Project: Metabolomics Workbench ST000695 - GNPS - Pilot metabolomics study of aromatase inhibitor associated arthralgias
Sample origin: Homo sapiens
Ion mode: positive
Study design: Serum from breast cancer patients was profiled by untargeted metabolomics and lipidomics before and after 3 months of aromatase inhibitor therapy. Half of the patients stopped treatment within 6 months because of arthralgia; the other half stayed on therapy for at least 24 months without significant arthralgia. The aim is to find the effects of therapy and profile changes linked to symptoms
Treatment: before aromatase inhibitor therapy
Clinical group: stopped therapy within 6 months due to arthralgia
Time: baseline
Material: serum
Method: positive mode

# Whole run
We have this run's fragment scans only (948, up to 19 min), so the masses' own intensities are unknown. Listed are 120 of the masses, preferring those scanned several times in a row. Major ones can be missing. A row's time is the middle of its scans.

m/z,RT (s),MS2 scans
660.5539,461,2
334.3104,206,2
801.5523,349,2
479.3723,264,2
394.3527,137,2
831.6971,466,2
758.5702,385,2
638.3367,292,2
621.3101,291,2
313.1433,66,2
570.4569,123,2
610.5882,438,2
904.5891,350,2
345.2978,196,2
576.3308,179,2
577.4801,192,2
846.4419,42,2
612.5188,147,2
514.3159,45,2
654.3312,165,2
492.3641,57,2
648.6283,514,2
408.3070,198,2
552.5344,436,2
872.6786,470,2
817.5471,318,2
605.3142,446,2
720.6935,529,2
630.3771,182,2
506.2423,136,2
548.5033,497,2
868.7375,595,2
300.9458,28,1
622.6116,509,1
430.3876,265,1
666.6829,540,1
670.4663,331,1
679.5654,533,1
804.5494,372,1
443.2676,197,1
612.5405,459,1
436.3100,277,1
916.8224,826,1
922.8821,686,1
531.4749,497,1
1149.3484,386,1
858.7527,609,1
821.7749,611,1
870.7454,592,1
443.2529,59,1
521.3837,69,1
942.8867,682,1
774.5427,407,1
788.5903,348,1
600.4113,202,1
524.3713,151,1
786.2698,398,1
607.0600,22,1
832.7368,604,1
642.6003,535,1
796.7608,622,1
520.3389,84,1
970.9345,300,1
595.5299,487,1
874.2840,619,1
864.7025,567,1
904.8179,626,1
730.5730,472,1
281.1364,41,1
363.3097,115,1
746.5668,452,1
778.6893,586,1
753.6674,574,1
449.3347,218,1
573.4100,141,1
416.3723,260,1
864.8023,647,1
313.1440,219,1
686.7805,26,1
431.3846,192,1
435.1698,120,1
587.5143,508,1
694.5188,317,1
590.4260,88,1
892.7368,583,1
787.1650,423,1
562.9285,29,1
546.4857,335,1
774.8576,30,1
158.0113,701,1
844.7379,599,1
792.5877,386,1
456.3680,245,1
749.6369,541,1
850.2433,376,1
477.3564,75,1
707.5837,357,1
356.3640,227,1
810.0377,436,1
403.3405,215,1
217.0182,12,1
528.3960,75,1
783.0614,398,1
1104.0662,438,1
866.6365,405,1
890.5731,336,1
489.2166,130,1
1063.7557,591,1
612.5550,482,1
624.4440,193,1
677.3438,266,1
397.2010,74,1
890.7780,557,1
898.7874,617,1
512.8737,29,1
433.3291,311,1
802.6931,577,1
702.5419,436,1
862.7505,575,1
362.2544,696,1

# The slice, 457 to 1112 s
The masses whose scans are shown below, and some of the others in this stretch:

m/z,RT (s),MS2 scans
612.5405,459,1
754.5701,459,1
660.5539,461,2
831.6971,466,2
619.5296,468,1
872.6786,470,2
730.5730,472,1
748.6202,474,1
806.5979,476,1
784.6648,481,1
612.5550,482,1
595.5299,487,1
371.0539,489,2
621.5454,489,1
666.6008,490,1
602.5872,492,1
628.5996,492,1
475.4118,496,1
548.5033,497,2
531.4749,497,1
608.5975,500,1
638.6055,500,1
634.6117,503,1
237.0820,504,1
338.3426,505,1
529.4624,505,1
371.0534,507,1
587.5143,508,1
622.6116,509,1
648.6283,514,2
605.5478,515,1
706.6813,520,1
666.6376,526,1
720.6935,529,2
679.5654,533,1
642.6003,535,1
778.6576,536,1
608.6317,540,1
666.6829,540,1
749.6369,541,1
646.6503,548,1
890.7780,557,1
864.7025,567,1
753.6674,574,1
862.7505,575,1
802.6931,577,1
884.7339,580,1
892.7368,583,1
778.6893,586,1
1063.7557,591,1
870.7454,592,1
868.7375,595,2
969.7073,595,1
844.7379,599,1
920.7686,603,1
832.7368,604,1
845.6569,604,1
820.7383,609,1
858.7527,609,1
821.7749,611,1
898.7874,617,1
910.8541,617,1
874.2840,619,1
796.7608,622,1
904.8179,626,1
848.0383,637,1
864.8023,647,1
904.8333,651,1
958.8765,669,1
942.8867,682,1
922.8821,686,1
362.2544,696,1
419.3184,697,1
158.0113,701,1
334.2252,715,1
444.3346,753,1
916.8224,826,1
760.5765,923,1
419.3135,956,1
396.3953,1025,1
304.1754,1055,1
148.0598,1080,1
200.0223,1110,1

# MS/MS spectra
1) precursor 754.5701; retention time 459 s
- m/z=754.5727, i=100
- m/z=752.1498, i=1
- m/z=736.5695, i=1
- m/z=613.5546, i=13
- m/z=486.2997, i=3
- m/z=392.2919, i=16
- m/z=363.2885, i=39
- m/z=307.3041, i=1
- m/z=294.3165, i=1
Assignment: A weak lead: PE O-38:4, C43H80NO7P, [M+H]+. Confidence 0.60.
Peak assignments:
  754.5727: C43H81NO7P+ (precursor)
  613.5546: C41H73O3+
  486.2997: C25H45NO6P+
  392.2919: C20H43NO4P+
  363.2885: C23H39O3+

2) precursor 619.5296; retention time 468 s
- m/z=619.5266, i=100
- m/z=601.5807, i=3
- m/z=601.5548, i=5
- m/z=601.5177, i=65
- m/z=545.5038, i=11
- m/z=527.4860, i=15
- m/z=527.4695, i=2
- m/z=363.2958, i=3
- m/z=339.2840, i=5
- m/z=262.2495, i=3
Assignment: Tentative composition C39H71O5+.
Peak assignments:
  619.5266: C39H71O5+ (precursor)
  601.5177: C39H69O4+ (loss of H2O)
  527.4860: C36H63O2+ (loss of C3H8O3)

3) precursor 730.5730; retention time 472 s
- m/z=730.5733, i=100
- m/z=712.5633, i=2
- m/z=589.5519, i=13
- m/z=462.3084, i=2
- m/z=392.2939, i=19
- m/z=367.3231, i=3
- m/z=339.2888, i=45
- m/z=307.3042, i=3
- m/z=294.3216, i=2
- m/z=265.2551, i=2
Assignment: A weak lead: PE O-36:2, C41H80NO7P, [M+H]+. Confidence 0.54.
Peak assignments:
  730.5733: C41H81NO7P+ (precursor)
  712.5633: C41H79NO6P+ (loss of H2O)
  339.2888: C21H39O3+

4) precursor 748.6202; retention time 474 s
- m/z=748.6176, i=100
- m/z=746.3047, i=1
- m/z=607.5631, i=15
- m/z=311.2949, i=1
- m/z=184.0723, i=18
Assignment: Tentative composition C42H87NO7P+. Confidence 0.87. Likely class: Glycerophospholipids.
Peak assignments:
  748.6176: C42H87NO7P+ (precursor)
  607.5631: C39H75O4+
  311.2949: C20H39O2+

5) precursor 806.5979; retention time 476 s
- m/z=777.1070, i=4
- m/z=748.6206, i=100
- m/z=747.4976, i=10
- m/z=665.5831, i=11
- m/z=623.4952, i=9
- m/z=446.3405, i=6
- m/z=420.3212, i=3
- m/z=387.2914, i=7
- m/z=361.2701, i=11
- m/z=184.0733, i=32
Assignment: Tentative composition C47H85NO7P+.

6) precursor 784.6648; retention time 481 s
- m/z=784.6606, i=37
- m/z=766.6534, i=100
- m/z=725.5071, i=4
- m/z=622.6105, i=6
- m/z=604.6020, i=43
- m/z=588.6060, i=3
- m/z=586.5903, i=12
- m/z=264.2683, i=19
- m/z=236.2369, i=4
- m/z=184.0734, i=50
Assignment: Mass differences fit H2O to 766.6534, C6H12O6 to 604.6020.

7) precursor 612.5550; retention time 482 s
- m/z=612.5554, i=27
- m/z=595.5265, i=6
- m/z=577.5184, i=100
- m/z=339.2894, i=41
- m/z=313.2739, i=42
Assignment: [M+NH4]+ of DG 16:0_18:1, C37H70O5 (rule-based lipid annotation). Double-bond positions are not determined.
Peak assignments:
  612.5554: C37H74NO5+ (precursor)
  595.5265: C37H71O5+ (loss of NH3)
  577.5184: C37H69O4+ (loss of H2O + NH3)
  339.2894: C21H39O3+
  313.2739: C19H37O3+

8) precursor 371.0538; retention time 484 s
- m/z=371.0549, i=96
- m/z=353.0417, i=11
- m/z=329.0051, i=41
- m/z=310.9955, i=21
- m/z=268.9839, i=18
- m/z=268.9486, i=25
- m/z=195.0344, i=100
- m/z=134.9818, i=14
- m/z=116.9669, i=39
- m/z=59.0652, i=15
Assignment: Reads as metal adduct ion. Confidence 0.78.

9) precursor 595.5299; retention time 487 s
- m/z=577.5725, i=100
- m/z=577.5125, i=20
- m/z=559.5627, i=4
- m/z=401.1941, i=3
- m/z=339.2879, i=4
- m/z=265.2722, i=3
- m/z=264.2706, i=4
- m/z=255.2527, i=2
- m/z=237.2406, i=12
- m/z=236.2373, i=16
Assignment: Elutes with scan 7, and together they fit one molecule, C37H70O5, as [M+NH4]+ there and [M+H]+ here. The ion is then C37H71O5+.

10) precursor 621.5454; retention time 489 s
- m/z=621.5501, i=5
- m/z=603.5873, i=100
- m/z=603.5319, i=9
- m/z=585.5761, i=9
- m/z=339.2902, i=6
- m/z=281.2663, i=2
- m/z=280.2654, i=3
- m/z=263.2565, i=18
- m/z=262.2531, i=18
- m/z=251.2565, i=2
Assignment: Tentative composition C39H73O5+. Much of the strong signal is not assigned to this ion.

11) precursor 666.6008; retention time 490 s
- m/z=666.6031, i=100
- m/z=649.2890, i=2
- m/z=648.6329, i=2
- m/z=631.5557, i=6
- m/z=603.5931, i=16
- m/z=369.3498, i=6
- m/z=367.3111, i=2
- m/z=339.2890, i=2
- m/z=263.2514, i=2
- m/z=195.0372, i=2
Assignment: Tentative composition C41H80NO5+.

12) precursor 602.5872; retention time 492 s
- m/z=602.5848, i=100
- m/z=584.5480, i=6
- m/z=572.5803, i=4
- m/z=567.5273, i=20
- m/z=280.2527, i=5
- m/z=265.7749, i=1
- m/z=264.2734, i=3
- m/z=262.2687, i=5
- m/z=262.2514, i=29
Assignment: Ion formula C40H76NO2+; adduct and structure open. A better scan would help confirm this.

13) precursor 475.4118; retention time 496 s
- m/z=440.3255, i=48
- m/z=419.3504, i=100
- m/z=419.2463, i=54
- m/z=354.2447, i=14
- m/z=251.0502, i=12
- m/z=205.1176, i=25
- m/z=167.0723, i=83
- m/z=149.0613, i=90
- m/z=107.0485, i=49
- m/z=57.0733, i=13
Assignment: Tentative composition C31H55O3+. A better scan would help confirm this. Much of the strong signal is not assigned to this ion.

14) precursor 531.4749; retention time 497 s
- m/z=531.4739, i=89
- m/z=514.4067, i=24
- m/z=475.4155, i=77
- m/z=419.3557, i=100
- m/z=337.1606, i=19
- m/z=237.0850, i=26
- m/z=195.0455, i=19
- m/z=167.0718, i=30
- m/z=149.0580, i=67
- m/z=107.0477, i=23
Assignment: Ion formula C35H63O3+; adduct and structure open. A better scan would help confirm this.

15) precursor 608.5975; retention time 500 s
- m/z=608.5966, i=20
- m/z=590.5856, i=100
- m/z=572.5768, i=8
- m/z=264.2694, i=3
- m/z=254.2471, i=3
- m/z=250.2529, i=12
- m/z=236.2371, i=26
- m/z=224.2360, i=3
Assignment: A weak lead: Cer 39:1;O2, C39H77NO3, [M+H]+. Confidence 0.62.
Peak assignments:
  608.5966: C39H78NO3+ (precursor)
  590.5856: C39H76NO2+ (loss of H2O)
  572.5768: C39H74NO+ (loss of 2 H2O)
  250.2529: C17H32N+
  236.2371: C16H30N+

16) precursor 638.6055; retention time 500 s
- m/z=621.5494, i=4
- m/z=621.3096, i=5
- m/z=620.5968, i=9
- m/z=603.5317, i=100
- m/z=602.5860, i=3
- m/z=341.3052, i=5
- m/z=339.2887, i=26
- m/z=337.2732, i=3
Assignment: Tentative composition C40H80NO4+. Much of the strong signal is not assigned to this ion.

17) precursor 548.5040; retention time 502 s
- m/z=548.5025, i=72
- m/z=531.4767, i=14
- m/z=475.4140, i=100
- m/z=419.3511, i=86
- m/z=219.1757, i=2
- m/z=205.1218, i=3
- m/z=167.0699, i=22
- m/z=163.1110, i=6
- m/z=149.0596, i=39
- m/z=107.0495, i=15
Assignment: Likely Irganox 1076, CCCCCCCCCCCCCCCCCCOC(=O)CCc1cc(C(C)(C)C)c(O)c(C(C)(C)C)c1 or a close isomer (C35H62O3, [M+NH4]+). Confidence 0.77. Likely class: Fatty Acyls.
Peak assignments:
  548.5025: C35H66NO3+ (precursor)
  531.4767: C35H63O3+ (loss of NH3)
  475.4140: C31H55O3+ (loss of C4H11N)
  419.3511: C27H47O3+
  167.0699: C9H11O3+
  163.1110: C11H15O+
  149.0596: C9H9O2+
  107.0495: C7H7O+

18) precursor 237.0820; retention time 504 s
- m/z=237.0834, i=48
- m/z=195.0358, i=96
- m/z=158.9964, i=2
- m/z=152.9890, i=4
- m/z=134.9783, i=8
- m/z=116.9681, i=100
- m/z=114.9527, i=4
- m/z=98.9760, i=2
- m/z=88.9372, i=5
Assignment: Reads as inorganic or metal-containing ion. Confidence 0.93.

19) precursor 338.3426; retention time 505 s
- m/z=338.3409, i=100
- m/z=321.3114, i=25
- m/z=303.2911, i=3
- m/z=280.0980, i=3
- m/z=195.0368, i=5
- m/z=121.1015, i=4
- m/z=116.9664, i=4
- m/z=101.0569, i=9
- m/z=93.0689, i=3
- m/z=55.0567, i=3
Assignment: Ion formula C22H44NO+; adduct and structure open. A better scan would help confirm this.

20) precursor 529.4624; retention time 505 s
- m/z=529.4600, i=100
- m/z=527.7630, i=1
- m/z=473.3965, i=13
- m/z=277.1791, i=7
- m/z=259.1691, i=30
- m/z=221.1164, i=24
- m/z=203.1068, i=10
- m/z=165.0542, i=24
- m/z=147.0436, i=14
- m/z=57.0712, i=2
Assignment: Tentatively CCCCCCCCCCCCCCCCCCOC(=O)C=Cc1cc(C(C)(C)C)c(O)c(C(C)(C)C)c1 or a related isomer (C35H60O3, [M+H]+). Confidence 0.67.
Peak assignments:
  529.4600: C35H61O3+ (precursor)
  473.3965: C31H53O3+ (loss of C4H8)
  277.1791: C17H25O3+
  259.1691: C17H23O2+
  221.1164: C13H17O3+
  203.1068: C13H15O2+
  165.0542: C9H9O3+
  147.0436: C9H7O2+

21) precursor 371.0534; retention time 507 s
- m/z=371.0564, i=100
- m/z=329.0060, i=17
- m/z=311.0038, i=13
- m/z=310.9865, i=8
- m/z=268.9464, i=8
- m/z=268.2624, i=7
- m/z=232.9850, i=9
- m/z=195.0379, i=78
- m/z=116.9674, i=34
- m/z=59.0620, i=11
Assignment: Reads as metal adduct ion. A better scan would help confirm this. Confidence 0.76.

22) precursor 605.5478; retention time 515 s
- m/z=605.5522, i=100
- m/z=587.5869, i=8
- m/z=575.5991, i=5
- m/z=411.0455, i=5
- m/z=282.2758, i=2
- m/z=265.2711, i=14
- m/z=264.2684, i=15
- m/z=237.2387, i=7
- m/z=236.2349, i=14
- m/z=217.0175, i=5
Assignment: Unknown.

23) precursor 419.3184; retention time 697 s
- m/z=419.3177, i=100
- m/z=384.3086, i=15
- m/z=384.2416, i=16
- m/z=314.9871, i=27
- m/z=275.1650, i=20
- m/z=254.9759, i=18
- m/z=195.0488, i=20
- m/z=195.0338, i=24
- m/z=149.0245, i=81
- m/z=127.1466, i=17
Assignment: Unknown.

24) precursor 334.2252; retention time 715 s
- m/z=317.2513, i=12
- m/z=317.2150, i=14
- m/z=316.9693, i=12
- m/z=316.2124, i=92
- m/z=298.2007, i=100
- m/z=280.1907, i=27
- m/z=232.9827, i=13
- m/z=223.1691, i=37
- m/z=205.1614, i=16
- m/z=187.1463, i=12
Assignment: No confident match or formula.

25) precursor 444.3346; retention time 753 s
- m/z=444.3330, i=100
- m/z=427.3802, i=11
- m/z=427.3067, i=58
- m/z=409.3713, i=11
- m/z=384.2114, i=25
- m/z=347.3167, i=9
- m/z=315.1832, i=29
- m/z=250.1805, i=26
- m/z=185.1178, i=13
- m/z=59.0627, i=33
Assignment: Tentative composition C24H46NO6+. This spectrum alone may not be enough to confirm it.

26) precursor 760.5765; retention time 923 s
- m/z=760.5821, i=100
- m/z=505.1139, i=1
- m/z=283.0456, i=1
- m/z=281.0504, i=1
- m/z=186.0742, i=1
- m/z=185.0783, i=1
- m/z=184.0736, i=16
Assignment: Likely the lipid PC 34:2 (C42H80NO8P, [M+H]+). The selected precursor is its M+2 isotope peak. Confidence 0.73.

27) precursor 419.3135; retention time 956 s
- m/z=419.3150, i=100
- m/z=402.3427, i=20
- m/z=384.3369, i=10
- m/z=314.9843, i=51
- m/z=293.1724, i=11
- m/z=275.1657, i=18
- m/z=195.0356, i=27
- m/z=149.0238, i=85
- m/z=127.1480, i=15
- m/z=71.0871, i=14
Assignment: Tentatively Diisononyl phthalate, CC(C)CCCCCCOC(=O)c1ccccc1C(=O)OCCCCCCC(C)C or a related isomer (C26H42O4, [M+H]+).

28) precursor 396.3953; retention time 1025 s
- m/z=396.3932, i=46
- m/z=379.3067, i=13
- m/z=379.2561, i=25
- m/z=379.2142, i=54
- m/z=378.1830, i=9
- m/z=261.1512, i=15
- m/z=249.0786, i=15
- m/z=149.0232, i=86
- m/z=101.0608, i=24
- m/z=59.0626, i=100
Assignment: Fragments with one fitting formula: 101.0608 C5H9O2+.

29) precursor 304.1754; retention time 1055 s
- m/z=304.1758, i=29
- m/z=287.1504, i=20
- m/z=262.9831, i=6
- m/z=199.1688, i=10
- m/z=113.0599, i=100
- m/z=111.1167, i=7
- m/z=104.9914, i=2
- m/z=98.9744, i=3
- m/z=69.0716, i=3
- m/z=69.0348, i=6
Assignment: Formula candidates: C14H26NO6+, score 0.88. If C14H26NO6+: assigned product ions: 287.1504 C14H23O6+, 199.1688 C12H23O2+, 113.0599 C6H9O2+, 111.1167 C8H15+. Mass differences fit NH3 to 287.1504.

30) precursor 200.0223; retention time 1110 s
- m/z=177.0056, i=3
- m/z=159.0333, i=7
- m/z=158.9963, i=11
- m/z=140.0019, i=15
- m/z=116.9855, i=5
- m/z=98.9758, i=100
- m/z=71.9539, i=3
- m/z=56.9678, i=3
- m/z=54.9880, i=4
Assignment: Probably not a sample metabolite as such: calcium adduct ion, CaC6H10NO4+. Confidence 0.80.

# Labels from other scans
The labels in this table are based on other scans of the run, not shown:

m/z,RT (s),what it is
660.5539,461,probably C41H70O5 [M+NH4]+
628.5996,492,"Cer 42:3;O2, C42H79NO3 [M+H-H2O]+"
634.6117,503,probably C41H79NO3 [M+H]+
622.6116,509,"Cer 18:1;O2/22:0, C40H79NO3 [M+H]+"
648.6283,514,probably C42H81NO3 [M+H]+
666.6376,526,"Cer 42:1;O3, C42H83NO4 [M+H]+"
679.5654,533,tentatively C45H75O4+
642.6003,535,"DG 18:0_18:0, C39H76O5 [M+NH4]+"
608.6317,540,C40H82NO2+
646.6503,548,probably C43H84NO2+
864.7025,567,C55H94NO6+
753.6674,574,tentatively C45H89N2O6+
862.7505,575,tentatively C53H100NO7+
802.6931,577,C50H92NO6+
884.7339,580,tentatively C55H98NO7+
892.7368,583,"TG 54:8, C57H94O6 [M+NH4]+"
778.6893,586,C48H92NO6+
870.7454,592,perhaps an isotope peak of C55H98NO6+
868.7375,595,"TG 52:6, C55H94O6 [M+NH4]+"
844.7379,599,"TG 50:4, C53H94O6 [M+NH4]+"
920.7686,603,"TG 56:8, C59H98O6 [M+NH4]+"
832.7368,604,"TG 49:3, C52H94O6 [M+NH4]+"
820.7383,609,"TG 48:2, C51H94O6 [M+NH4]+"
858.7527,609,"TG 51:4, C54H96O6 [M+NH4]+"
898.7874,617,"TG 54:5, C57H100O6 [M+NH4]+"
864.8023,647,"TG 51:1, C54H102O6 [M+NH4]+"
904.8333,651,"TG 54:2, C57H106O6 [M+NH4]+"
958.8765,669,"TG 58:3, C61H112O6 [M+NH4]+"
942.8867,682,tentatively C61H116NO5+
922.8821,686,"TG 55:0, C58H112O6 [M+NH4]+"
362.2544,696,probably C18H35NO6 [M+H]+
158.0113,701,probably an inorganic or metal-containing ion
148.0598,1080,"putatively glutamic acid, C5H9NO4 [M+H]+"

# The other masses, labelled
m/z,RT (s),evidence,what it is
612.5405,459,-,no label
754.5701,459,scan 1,"tentatively PE O-38:4, C43H80NO7P [M+H]+"
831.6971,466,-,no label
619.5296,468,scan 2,tentatively C39H71O5+
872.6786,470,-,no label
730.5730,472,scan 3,"tentatively PE O-36:2, C41H80NO7P [M+H]+"
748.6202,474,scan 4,tentatively C42H87NO7P+
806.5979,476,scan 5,tentatively C47H85NO7P+
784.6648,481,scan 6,no label
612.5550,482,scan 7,"DG 16:0_18:1, C37H70O5 [M+NH4]+"
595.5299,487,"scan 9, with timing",probably [M+H]+ of the molecule that gives 612.5550 (DG 16:0_18:1)
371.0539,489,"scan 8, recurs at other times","probably a metal adduct ion (perhaps background, or a peak's tail)"
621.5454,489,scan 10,tentatively C39H73O5+ (the spectrum may be mixed)
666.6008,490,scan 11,tentatively C41H80NO5+
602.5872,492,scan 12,probably C40H76NO2+
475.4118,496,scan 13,tentatively C31H55O3+ (the spectrum may be mixed)
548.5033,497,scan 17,"likely Irganox 1076 or an isomer, C35H62O3 [M+NH4]+, usually a lab contaminant"
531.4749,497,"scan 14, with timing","probably [M+H]+ of the molecule that gives 548.5033 (likely Irganox 1076 or an isomer), usually a lab contaminant"
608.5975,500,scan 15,"tentatively Cer 39:1;O2, C39H77NO3 [M+H]+"
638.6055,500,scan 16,tentatively C40H80NO4+ (the spectrum may be mixed)
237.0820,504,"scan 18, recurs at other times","probably an inorganic or metal-containing ion (perhaps background, or a peak's tail)"
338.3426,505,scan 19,probably C22H44NO+
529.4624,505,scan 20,"tentatively CCCCCCCCCCCCCCCCCCOC(=O)C=Cc1cc(C(C)(C)C)c(O)c(C(C)(C)C)c1 or an isomer, C35H60O3 [M+H]+, usually a lab contaminant"
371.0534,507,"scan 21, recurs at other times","probably a metal adduct ion (perhaps background, or a peak's tail)"
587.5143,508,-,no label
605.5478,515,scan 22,no label
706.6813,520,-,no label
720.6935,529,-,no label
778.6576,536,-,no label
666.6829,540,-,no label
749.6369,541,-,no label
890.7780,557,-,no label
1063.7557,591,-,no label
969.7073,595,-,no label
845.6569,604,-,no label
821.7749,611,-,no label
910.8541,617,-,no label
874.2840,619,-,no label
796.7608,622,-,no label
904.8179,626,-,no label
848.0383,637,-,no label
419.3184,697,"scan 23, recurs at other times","no label (perhaps background, or a peak's tail)"
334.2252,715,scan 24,no label
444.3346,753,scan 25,tentatively C24H46NO6+
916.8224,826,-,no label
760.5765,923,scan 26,perhaps an isotope peak of C42H81NO8P+
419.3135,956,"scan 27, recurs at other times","tentatively Diisononyl phthalate or an isomer, C26H42O4 [M+H]+, usually a lab contaminant (perhaps background, or a peak's tail)"
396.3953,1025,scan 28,no label
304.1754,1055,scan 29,no label
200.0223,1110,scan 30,probably a calcium adduct ion

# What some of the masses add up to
- At 482 s, 2 masses probably come from one molecule, DG 16:0_18:1 (C37H70O5): 612.5550 [M+NH4]+ and 595.5299 [M+H]+.
- At 497 s, 2 masses probably come from one molecule, likely Irganox 1076 or an isomer (C35H62O3), usually a lab contaminant: 548.5033 [M+NH4]+ and 531.4749 [M+H]+.